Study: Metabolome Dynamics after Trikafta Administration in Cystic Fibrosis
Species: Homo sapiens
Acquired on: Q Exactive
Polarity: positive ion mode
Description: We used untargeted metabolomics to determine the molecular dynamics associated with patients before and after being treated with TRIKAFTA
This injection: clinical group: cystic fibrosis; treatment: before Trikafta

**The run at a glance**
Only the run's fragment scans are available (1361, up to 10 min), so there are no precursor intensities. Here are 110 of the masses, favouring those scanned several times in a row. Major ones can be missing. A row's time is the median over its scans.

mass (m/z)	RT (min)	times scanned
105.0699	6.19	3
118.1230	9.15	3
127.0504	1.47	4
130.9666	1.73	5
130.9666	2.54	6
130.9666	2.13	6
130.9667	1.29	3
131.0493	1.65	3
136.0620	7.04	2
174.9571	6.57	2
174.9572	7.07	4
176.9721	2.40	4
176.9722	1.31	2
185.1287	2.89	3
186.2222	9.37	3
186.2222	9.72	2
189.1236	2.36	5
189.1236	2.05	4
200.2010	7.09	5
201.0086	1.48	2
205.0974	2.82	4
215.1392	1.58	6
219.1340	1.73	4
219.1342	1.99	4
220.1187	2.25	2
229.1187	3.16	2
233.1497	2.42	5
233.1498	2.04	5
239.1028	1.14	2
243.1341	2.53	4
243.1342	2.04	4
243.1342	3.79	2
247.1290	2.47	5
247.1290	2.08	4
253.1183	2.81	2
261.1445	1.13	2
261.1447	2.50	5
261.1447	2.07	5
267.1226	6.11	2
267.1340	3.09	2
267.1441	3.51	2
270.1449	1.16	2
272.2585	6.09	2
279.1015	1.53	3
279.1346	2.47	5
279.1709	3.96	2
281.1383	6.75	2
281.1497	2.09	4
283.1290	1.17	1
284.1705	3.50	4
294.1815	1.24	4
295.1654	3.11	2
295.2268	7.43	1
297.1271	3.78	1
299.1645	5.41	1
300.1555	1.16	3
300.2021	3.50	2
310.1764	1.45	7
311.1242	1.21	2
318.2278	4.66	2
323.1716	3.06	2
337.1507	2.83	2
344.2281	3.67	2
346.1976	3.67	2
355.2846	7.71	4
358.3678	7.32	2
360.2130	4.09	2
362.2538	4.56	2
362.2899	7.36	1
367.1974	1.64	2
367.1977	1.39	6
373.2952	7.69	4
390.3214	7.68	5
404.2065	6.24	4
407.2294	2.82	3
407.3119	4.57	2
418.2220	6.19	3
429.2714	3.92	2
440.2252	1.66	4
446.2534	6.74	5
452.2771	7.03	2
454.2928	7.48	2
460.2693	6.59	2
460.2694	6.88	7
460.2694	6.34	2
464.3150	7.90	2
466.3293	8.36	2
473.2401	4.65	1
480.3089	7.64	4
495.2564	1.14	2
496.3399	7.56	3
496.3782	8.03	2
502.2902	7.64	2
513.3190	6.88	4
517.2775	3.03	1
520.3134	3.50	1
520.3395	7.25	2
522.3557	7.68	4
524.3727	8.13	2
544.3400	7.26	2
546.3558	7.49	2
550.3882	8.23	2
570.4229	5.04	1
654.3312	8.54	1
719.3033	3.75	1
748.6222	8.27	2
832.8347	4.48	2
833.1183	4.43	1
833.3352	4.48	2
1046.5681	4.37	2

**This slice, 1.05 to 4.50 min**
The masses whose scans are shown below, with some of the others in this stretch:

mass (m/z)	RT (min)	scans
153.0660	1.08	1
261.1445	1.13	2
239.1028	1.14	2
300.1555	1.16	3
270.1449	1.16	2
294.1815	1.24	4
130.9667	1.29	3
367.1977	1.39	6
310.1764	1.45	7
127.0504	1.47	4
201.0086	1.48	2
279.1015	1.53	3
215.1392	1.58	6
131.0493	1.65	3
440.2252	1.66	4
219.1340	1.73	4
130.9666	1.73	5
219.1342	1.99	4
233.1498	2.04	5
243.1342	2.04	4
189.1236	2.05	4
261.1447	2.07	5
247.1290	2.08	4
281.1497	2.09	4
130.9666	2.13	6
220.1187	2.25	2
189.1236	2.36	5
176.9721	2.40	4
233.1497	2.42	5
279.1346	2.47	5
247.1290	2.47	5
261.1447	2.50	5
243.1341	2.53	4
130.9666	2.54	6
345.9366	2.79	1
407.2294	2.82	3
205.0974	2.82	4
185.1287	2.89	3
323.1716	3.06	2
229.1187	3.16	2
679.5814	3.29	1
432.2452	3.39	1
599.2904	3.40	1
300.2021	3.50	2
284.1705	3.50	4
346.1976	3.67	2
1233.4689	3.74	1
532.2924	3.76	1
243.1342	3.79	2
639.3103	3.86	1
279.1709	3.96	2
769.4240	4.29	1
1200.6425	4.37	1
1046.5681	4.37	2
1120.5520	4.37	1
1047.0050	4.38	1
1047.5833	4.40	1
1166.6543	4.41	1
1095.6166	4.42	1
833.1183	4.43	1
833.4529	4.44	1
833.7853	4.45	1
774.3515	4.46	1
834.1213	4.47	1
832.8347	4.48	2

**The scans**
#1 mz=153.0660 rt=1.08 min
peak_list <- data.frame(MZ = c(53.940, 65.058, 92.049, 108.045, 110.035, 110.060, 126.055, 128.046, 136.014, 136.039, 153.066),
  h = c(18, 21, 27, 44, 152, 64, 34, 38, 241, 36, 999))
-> Ion formula C7H9N2O2+; adduct and structure open.

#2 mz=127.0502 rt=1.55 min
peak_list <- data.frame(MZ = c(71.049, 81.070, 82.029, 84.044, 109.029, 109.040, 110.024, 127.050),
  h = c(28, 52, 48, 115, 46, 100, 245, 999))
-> Likely Thymine, Cc1cnc(O)nc1O (C5H6N2O2, [M+H]+). Class: Diazines.
Possible structures for C5H6N2O2 [M+H]+ (probability): Thymine, Cc1cnc(O)nc1O, p=88%; other, p=12%
Annotated peaks: 71.049: C4H7O+ (loss of CN2O); 82.029: C4H4NO+ (loss of CH3NO); 84.044: C4H6NO+ (loss of HNCO); 109.040: C5H5N2O+ (loss of H2O); 110.024: C5H4NO2+ (loss of NH3); 127.050: C5H7N2O2+ (precursor)

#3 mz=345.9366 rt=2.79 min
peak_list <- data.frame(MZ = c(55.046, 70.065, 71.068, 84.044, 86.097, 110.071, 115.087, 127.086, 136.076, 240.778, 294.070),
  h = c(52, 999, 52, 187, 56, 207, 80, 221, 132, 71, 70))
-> By mass alone: 136.076 C8H10NO+, 127.086 C6H11N2O+, 115.087 C5H11N2O+, 110.071 C5H8N3+, 86.097 C5H12N+, 84.044 C4H6NO+, 70.065 C4H8N+. Commonly read as 110.071 (histidine immonium), 84.044 (glutamate or glutamine fragment), 70.065 (proline immonium), though other structures fit.

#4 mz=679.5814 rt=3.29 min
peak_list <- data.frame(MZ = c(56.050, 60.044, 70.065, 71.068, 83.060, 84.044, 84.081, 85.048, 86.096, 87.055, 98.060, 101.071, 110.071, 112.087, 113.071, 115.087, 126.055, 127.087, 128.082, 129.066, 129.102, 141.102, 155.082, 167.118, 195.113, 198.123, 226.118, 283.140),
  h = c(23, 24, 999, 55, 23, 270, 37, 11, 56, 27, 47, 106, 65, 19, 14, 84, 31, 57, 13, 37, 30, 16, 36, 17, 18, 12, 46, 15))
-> By mass alone: 127.087 C6H11N2O+, 115.087 C5H11N2O+, 110.071 C5H8N3+, 101.071 C4H9N2O+, 86.096 C5H12N+, 84.044 C4H6NO+, 70.065 C4H8N+. Commonly read as 84.044 (glutamate or glutamine fragment), 70.065 (proline immonium), though other structures fit.

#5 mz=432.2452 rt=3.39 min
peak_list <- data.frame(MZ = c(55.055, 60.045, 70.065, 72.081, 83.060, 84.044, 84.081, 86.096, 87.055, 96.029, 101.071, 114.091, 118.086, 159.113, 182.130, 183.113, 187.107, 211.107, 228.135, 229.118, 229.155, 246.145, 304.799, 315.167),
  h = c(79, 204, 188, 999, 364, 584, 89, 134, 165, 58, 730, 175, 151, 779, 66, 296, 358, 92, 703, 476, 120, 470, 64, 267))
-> Best ion formula, uncertain: C18H34N5O7+.
Annotated peaks: 55.055: C4H7+; 60.045: C2H6NO+; 70.065: C4H8N+; 72.081: C4H10N+; 83.060: C4H7N2+; 84.044: C4H6NO+; 84.081: C5H10N+; 86.096: C5H12N+; 87.055: C3H7N2O+; 96.029: CH6NO4+; 101.071: C4H9N2O+; 114.091: C6H12NO+; 118.086: C5H12NO2+; 159.113: C7H15N2O2+; 182.130: C9H16N3O+; 183.113: C9H15N2O2+; 187.107: C8H15N2O3+; 211.107: C10H15N2O3+; 228.135: C10H18N3O3+; 229.118: C10H17N2O4+; 229.155: C11H21N2O3+; 246.145: C10H20N3O4+; 315.167: C13H23N4O5+

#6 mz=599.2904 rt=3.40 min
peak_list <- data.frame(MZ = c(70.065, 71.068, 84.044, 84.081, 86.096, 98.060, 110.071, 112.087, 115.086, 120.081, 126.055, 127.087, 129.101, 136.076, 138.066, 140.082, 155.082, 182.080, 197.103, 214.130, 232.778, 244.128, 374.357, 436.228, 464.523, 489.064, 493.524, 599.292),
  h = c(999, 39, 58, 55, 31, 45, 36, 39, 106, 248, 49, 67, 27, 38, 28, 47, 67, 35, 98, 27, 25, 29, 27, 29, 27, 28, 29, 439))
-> By mass alone: 155.082 C7H11N2O2+, 127.087 C6H11N2O+, 120.081 C8H10N+, 115.086 C5H11N2O+, 84.081 C5H10N+, 84.044 C4H6NO+, 70.065 C4H8N+. Commonly read as 120.081 (phenylalanine immonium), 70.065 (proline immonium), though other structures fit.

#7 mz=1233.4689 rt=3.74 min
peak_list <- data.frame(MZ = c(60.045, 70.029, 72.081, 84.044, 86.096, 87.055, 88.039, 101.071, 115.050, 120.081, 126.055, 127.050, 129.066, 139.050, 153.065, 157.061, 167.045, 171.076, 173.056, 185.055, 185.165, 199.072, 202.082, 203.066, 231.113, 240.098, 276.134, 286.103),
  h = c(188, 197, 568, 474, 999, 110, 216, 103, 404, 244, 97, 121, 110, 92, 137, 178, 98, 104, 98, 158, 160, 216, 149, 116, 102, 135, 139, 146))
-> By mass alone: 173.056 C6H9N2O4+, 171.076 C7H11N2O3+, 157.061 C6H9N2O3+, 139.050 C6H7N2O2+, 129.066 C5H9N2O2+, 127.050 C5H7N2O2+, 126.055 C6H8NO2+, 120.081 C8H10N+, 115.050 C4H7N2O2+, 101.071 C4H9N2O+, 88.039 C3H6NO2+, 87.055 C3H7N2O+, 86.096 C5H12N+, 84.044 C4H6NO+, 72.081 C4H10N+, 70.029 C3H4NO+, 60.045 C2H6NO+. Commonly read as 120.081 (phenylalanine immonium), 86.096 (leucine or isoleucine immonium), 84.044 (glutamate or glutamine fragment), though other structures fit.

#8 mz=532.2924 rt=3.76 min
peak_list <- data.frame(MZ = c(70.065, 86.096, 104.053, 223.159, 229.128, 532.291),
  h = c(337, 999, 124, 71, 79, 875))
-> By mass alone: 86.096 C5H12N+, 70.065 C4H8N+. Commonly read as 86.096 (leucine or isoleucine immonium), 70.065 (proline immonium), though other structures fit.

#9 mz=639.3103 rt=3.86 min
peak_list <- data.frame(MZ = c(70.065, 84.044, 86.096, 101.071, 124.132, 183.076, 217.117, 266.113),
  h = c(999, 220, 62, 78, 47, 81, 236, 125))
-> Best ion formula, uncertain: C30H44N6NaO8+. Another ion of the same compound would help confirm this.
Annotated peaks: 70.065: C4H8N+; 84.044: C4H6NO+; 86.096: C5H12N+; 101.071: C4H9N2O+; 183.076: C8H11N2O3+; 217.117: C8H14N6Na+

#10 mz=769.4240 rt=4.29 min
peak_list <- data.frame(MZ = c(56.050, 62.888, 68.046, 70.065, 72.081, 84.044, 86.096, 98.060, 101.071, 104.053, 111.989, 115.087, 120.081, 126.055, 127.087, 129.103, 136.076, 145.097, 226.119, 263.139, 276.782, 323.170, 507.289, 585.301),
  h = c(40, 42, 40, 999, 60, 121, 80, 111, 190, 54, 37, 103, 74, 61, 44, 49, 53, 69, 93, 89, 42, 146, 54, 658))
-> Likely formula C38H56N8O9 ([M+H]+, ion C38H57N8O9+). Class: Carboxylic acids and derivatives.
Annotated peaks: 56.050: C3H6N+; 70.065: C4H8N+; 72.081: C4H10N+; 84.044: C4H6NO+; 86.096: C5H12N+; 98.060: C5H8NO+; 101.071: C4H9N2O+; 115.087: C5H11N2O+; 120.081: C8H10N+; 126.055: C6H8NO2+; 127.087: C6H11N2O+; 129.103: C6H13N2O+; 136.076: C8H10NO+; 145.097: C6H13N2O2+; 226.119: C10H16N3O3+; 263.139: C14H19N2O3+; 323.170: C14H27O8+; 585.301: C29H41N6O7+

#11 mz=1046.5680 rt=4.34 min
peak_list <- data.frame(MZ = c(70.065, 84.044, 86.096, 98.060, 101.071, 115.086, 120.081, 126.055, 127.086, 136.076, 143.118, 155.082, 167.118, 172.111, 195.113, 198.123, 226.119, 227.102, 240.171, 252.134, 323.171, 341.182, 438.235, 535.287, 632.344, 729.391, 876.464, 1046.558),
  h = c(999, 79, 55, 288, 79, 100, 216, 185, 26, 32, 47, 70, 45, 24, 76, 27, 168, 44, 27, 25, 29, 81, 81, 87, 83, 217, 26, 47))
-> By mass alone: 155.082 C7H11N2O2+, 126.055 C6H8NO2+, 120.081 C8H10N+, 115.086 C5H11N2O+, 101.071 C4H9N2O+, 98.060 C5H8NO+, 86.096 C5H12N+, 84.044 C4H6NO+, 70.065 C4H8N+. Commonly read as 120.081 (phenylalanine immonium), 70.065 (proline immonium), though other structures fit.

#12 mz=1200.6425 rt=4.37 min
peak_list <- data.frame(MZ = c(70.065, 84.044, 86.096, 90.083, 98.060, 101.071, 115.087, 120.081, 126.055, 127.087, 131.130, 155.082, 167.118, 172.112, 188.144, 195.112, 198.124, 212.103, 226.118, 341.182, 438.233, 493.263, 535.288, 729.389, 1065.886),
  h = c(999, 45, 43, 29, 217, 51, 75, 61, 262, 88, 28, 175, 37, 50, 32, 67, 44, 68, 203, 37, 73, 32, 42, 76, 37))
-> Best ion formula, uncertain: C59H86N13O14+.
Annotated peaks: 70.065: C4H8N+; 84.044: C4H6NO+; 86.096: C5H12N+; 98.060: C5H8NO+; 101.071: C4H9N2O+; 115.087: C5H11N2O+; 120.081: C8H10N+; 126.055: C6H8NO2+; 127.087: C6H11N2O+; 155.082: C7H11N2O2+; 172.112: C12H14N+; 198.124: C9H16N3O2+; 212.103: C9H14N3O3+; 226.118: C10H16N3O3+

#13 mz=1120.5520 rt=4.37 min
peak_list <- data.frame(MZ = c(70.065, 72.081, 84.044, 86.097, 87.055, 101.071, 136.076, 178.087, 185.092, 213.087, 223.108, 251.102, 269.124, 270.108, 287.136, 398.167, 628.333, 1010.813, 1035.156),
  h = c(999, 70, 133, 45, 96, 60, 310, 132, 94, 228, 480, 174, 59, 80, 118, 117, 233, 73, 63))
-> By mass alone: 136.076 C8H10NO+, 101.071 C4H9N2O+, 87.055 C3H7N2O+, 84.044 C4H6NO+, 72.081 C4H10N+, 70.065 C4H8N+. Commonly read as 136.076 (tyrosine immonium), 70.065 (proline immonium), though other structures fit.

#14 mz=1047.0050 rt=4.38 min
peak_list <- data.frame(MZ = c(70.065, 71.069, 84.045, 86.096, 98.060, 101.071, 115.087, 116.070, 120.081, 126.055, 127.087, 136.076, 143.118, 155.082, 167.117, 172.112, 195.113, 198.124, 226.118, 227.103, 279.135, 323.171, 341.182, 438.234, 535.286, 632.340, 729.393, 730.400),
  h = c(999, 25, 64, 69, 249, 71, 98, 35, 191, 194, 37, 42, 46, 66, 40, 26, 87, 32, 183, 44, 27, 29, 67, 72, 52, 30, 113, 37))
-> By mass alone: 155.082 C7H11N2O2+, 126.055 C6H8NO2+, 120.081 C8H10N+, 115.087 C5H11N2O+, 101.071 C4H9N2O+, 98.060 C5H8NO+, 86.096 C5H12N+, 84.045 C4H6NO+, 70.065 C4H8N+. Commonly read as 120.081 (phenylalanine immonium), 70.065 (proline immonium), though other structures fit.

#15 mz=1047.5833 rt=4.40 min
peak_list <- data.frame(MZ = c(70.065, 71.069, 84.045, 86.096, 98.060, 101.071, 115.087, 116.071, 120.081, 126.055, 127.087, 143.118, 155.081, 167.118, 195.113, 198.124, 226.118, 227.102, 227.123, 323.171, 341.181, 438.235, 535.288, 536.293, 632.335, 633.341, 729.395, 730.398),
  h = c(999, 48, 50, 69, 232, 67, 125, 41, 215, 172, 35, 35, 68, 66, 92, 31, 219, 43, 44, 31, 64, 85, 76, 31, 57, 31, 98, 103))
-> By mass alone: 167.118 C9H15N2O+, 155.081 C7H11N2O2+, 126.055 C6H8NO2+, 120.081 C8H10N+, 115.087 C5H11N2O+, 101.071 C4H9N2O+, 98.060 C5H8NO+, 86.096 C5H12N+, 70.065 C4H8N+. Commonly read as 120.081 (phenylalanine immonium), 70.065 (proline immonium), though other structures fit.

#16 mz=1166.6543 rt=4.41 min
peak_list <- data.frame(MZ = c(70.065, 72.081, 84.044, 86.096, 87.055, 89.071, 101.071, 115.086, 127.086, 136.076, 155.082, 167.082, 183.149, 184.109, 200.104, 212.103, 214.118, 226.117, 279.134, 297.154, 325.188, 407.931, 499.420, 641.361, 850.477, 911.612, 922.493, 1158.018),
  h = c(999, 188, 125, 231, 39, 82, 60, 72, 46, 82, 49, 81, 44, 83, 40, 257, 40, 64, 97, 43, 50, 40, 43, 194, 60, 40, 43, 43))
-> Likely formula C28H42N6O7 ([2M+NH4]+, ion C56H88N13O14+). Another ion of the same compound would help confirm this.
Annotated peaks: 70.065: C4H8N+; 72.081: C4H10N+; 84.044: C4H6NO+; 86.096: C5H12N+; 89.071: C3H9N2O+; 101.071: C4H9N2O+; 115.086: C5H11N2O+; 127.086: C6H11N2O+; 136.076: C8H10NO+; 155.082: C7H11N2O2+; 167.082: C8H11N2O2+; 183.149: C10H19N2O+; 184.109: C8H14N3O2+; 212.103: C9H14N3O3+; 214.118: C9H16N3O3+; 297.154: C12H25O8+; 325.188: C16H21N8+; 922.493: C47H68N7O12+

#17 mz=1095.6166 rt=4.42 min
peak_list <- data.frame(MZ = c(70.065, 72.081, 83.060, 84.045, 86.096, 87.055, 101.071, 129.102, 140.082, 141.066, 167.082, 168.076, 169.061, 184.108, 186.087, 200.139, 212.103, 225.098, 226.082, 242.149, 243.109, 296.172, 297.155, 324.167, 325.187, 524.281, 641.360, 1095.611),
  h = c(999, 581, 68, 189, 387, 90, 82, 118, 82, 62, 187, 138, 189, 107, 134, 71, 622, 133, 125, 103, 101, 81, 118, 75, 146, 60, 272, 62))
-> Best ion formula, uncertain: C48H83N14O15+. Class: Polypeptides.
Annotated peaks: 70.065: C4H8N+; 72.081: C4H10N+; 83.060: C4H7N2+; 84.045: C4H6NO+; 86.096: C5H12N+; 87.055: C3H7N2O+; 101.071: C4H9N2O+; 129.102: C6H13N2O+; 140.082: C6H10N3O+; 141.066: C6H9N2O2+; 167.082: C8H11N2O2+; 168.076: C7H10N3O2+; 169.061: C7H9N2O3+; 184.108: C8H14N3O2+; 186.087: C7H12N3O3+; 200.139: C9H18N3O2+; 212.103: C9H14N3O3+; 225.098: C9H13N4O3+; 226.082: C9H12N3O4+; 242.149: C11H20N3O3+; 243.109: C9H15N4O4+; 296.172: C13H22N5O3+; 324.167: C14H22N5O4+; 1095.611: C48H83N14O15+ (precursor)

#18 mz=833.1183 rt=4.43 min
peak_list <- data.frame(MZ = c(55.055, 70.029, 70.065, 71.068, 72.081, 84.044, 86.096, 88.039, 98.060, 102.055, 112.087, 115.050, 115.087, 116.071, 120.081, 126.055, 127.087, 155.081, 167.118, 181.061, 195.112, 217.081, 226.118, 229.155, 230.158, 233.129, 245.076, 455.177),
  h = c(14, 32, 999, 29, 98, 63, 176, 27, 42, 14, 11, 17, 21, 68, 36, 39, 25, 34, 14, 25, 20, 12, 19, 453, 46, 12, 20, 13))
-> By mass alone: 116.071 C5H10NO2+, 86.096 C5H12N+, 84.044 C4H6NO+, 72.081 C4H10N+, 70.065 C4H8N+. Commonly read as 86.096 (leucine or isoleucine immonium), 70.065 (proline immonium), though other structures fit.

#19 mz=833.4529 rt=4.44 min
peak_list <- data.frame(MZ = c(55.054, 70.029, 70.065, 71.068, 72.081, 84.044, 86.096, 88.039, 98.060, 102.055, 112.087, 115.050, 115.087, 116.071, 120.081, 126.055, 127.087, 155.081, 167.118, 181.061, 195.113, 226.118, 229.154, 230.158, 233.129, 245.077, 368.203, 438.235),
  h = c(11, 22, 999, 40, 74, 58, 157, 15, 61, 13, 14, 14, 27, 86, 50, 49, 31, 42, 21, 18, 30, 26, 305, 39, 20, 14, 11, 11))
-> By mass alone: 116.071 C5H10NO2+, 98.060 C5H8NO+, 86.096 C5H12N+, 84.044 C4H6NO+, 72.081 C4H10N+, 70.065 C4H8N+. Commonly read as 86.096 (leucine or isoleucine immonium), 70.065 (proline immonium), though other structures fit.

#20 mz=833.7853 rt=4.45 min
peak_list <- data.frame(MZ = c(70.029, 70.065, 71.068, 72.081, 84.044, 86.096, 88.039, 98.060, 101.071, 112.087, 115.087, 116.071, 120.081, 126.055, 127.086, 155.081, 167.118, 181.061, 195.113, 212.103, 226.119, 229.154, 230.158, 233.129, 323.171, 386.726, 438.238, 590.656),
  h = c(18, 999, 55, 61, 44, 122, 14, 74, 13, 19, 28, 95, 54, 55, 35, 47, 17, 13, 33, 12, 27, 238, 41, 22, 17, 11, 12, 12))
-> By mass alone: 126.055 C6H8NO2+, 120.081 C8H10N+, 116.071 C5H10NO2+, 98.060 C5H8NO+, 86.096 C5H12N+, 72.081 C4H10N+, 70.065 C4H8N+. Commonly read as 70.065 (proline immonium), though other structures fit.

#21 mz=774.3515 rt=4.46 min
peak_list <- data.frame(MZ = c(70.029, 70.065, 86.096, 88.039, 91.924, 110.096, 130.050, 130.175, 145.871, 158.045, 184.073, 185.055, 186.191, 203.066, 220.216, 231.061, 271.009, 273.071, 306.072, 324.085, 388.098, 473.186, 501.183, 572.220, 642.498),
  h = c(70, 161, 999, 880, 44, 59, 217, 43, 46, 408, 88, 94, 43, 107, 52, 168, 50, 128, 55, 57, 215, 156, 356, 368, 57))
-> Likely formula C32H51N7O15 ([M+H]+, ion C32H52N7O15+).
Annotated peaks: 70.029: C3H4NO+; 70.065: C4H8N+; 86.096: C5H12N+; 88.039: C3H6NO2+; 110.096: C7H12N+; 130.050: C5H8NO3+; 158.045: C6H8NO4+; 185.055: C7H9N2O4+; 203.066: C7H11N2O5+; 231.061: C8H11N2O6+; 273.071: C10H13N2O7+; 306.072: C13H12N3O6+; 324.085: C14H10N7O3+; 572.220: C23H34N5O12+

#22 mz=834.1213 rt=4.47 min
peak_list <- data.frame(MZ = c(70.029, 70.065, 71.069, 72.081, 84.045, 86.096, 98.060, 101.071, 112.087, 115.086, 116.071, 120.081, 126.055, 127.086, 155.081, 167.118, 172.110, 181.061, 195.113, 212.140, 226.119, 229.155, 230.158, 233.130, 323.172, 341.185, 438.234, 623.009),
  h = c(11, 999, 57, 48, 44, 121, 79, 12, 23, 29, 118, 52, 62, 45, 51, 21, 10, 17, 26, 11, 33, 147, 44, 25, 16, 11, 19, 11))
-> By mass alone: 155.081 C7H11N2O2+, 126.055 C6H8NO2+, 120.081 C8H10N+, 116.071 C5H10NO2+, 98.060 C5H8NO+, 86.096 C5H12N+, 70.065 C4H8N+. Commonly read as 70.065 (proline immonium), though other structures fit.

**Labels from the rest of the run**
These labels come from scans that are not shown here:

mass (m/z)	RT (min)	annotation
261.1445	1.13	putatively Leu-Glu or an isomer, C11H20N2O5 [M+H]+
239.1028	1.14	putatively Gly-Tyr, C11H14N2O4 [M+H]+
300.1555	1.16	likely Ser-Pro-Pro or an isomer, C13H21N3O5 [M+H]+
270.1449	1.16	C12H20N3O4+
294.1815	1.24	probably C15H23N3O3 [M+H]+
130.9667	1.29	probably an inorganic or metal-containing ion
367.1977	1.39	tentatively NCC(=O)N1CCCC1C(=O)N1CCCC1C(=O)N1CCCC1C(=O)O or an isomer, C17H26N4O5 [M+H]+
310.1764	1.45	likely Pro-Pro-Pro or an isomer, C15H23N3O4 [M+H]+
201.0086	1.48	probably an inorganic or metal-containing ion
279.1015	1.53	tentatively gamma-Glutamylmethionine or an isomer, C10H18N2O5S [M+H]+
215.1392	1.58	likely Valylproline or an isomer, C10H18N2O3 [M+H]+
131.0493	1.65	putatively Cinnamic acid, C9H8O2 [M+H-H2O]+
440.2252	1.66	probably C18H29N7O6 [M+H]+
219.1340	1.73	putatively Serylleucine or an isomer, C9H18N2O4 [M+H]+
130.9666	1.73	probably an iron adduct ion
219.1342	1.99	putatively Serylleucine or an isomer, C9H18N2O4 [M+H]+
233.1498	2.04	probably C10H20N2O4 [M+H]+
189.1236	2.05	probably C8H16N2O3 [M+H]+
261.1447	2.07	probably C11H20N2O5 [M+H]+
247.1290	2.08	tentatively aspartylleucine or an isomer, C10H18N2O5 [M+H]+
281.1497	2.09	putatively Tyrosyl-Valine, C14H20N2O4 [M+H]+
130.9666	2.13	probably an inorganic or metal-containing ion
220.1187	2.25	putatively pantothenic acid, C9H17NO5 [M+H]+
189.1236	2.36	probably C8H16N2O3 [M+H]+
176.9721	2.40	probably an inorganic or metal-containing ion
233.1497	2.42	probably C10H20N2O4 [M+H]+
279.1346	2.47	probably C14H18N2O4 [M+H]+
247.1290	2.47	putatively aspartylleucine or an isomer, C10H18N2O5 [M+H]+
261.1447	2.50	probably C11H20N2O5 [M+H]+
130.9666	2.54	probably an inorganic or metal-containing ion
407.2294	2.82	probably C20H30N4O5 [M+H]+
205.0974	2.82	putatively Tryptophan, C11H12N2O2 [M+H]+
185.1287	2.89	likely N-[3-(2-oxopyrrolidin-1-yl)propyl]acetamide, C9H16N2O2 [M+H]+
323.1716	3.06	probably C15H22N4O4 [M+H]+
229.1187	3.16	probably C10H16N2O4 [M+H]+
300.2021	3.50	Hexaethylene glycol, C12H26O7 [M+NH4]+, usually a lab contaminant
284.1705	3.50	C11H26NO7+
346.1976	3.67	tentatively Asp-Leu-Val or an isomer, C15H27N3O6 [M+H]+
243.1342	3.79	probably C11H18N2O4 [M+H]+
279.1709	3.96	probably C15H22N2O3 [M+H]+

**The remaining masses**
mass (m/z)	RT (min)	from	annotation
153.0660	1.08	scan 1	probably C7H9N2O2+
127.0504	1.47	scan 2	likely Thymine, C5H6N2O2 [M+H]+
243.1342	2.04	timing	probably [M+H-H2O]+ of the molecule that gives 261.1447 (C11H20N2O5)
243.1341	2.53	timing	probably [M+H-H2O]+ of the molecule that gives 261.1447 (C11H20N2O5)
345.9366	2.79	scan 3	not assigned
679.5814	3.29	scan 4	not assigned
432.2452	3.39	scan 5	tentatively C18H34N5O7+
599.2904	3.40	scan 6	not assigned
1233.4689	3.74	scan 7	not assigned
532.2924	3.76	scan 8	not assigned
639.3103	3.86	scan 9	tentatively C30H44N6NaO8+
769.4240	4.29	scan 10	probably C38H56N8O9 [M+H]+
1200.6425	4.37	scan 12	tentatively C59H86N13O14+
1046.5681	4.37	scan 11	not assigned
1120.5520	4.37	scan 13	not assigned
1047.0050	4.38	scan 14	not assigned
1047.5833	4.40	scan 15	not assigned
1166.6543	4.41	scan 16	probably C28H42N6O7 [2M+NH4]+
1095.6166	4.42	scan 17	tentatively C48H83N14O15+
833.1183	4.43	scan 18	not assigned
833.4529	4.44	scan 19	not assigned
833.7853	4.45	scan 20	not assigned
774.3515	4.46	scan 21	probably C32H51N7O15 [M+H]+
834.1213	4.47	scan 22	not assigned
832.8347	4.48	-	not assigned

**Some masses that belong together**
- At 2.07 min, 2 masses probably come from one molecule, C11H20N2O5: 261.1447 [M+H]+ and 243.1342 [M+H-H2O]+.
- At 2.50 min, 2 masses probably come from one molecule, C11H20N2O5: 261.1447 [M+H]+ and 243.1341 [M+H-H2O]+.